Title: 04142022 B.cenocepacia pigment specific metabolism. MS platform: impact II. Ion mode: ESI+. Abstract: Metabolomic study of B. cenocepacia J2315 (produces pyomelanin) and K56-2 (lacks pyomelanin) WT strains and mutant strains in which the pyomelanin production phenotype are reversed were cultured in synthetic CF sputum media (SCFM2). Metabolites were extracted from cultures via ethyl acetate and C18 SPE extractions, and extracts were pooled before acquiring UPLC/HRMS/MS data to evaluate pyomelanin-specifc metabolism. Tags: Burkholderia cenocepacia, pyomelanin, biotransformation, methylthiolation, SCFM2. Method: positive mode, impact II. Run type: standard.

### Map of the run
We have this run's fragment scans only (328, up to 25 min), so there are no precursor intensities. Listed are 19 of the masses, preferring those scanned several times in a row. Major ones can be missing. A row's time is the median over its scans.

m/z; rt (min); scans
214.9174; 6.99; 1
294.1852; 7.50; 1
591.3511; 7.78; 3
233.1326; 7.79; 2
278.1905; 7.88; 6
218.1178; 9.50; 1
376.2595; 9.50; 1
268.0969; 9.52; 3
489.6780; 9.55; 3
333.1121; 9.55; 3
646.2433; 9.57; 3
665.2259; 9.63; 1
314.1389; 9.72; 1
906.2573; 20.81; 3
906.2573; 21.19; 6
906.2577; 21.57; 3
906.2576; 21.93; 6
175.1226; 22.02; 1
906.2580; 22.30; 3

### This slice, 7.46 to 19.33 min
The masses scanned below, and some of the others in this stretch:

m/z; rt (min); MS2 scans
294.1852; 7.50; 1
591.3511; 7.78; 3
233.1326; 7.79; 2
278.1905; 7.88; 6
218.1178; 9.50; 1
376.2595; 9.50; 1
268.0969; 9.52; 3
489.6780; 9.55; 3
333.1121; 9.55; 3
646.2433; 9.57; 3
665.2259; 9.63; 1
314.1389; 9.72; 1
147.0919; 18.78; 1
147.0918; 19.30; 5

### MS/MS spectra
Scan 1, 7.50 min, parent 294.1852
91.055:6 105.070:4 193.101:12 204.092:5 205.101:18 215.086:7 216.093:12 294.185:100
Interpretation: The ion is C20H24NO+. (p = 1.00). Likely class: Dibenzocycloheptenes.
Peaks: 294.185 = precursor; 205.101 = C16H13+ (loss of C4H11NO); 193.101 = C15H13+ (loss of C5H11NO); 105.070 = C8H9+ (loss of C12H15NO); 91.055 = C7H7+

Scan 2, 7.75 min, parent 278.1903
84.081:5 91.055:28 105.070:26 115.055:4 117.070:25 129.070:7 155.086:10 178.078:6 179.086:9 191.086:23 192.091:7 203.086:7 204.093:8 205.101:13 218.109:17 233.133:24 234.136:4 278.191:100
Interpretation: Putatively Amitriptyline (C20H23N, [M+H]+): CN(C)CCC=C1c2ccccc2CCc2ccccc21 Stereochemistry is not determined. Belongs to Benzenoids > Dibenzocycloheptenes.
Peaks: 278.191 = precursor; 233.133 = C18H17+ (loss of C2H7N); 205.101 = C16H13+ from *C=C1c2ccccc2CCc2ccccc21; 191.086 = C15H11+ (loss of C5H13N); 179.086 = C14H11+ (loss of C6H13N); 155.086 = C12H11+ (loss of C8H13N); 129.070 = C10H9+ (loss of C10H15N); 117.070 = C9H9+ (loss of C11H15N); 115.055 = C9H7+ (loss of C11H17N); 105.070 = C8H9+ (loss of C12H15N); 91.055 = C7H7+ benzyl/tropylium; 84.081 = C5H10N+ (loss of C15H14)

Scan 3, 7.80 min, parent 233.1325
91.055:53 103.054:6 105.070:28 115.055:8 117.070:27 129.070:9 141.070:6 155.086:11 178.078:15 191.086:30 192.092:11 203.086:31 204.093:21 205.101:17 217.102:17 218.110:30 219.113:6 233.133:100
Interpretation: The ion is C18H17+. (p = 1.00).
Peaks: 233.133 = precursor; 217.102 = C17H13+ (loss of CH4); 205.101 = C16H13+ (loss of C2H4); 203.086 = C16H11+ (loss of C2H6); 191.086 = C15H11+ (loss of C3H6); 155.086 = C12H11+ (loss of C6H6); 141.070 = C11H9+ (loss of C7H8); 129.070 = C10H9+ (loss of C8H8); 117.070 = C9H9+ (loss of C9H8); 115.055 = C9H7+ (loss of C9H10); 105.070 = C8H9+ (loss of C10H8); 103.054 = C8H7+ (loss of C10H10); 91.055 = C7H7+ (loss of C11H10)

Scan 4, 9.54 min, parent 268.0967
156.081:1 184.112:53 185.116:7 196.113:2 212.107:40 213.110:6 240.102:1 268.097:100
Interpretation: The ion is C16H14NO3+. (p = 0.99). Likely class: Coumarins and derivatives.
Peaks: 268.097 = precursor; 212.107 = C14H14NO+ (loss of C2O2); 184.112 = C13H14N+ (loss of C3O3)

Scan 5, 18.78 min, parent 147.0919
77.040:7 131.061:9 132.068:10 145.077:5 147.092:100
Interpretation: Likely formula C9H10N2 ([M+H]+, ion C9H11N2+). (p = 0.98).
Candidates for C9H10N2 [M+H]+, with the chance of each: Dimethylbenzimidazole, Cc1cc2nc[nH]c2cc1C: 0.07; 2,6-dimethyl-1H-benzimidazole, Cc1ccc2nc(C)[nH]c2c1: 0.07; none of these: 0.86
Peaks: 147.092 = precursor; 131.061 = C8H7N2+ (loss of CH4)

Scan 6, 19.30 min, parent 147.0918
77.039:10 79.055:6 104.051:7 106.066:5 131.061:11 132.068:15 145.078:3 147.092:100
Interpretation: The ion is C9H11N2+. (p = 1.00).
Peaks: 147.092 = precursor; 131.061 = C8H7N2+ (loss of CH4); 106.066 = C7H8N+ (loss of C2H3N); 79.055 = C6H7+ (loss of C3H4N2); 77.039 = C6H5+ (loss of C3H6N2)

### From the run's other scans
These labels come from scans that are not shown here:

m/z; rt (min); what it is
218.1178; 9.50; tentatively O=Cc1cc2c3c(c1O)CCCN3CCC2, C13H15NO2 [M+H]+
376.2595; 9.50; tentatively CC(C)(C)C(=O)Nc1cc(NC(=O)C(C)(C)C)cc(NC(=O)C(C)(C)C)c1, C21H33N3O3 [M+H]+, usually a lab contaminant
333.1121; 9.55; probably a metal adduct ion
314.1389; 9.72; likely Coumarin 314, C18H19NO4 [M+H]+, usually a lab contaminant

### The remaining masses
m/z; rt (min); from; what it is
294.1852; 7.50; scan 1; C20H24NO+
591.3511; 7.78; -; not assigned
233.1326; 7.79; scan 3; C18H17+
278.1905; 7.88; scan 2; putatively Amitriptyline, C20H23N [M+H]+
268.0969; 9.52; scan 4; C16H14NO3+
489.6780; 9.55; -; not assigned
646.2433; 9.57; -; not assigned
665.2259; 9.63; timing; probably [2M+K]+ of the molecule that gives 314.1389 (likely Coumarin 314), usually a lab contaminant
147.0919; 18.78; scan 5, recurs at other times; probably C9H10N2 [M+H]+ (perhaps background, or a peak's tail)
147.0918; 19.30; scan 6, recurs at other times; C9H11N2+ (perhaps background, or a peak's tail)

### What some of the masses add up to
- At 9.72 min, 2 masses probably come from one molecule, likely Coumarin 314 (C18H19NO4), usually a lab contaminant: 314.1389 [M+H]+ and 665.2259 [2M+K]+.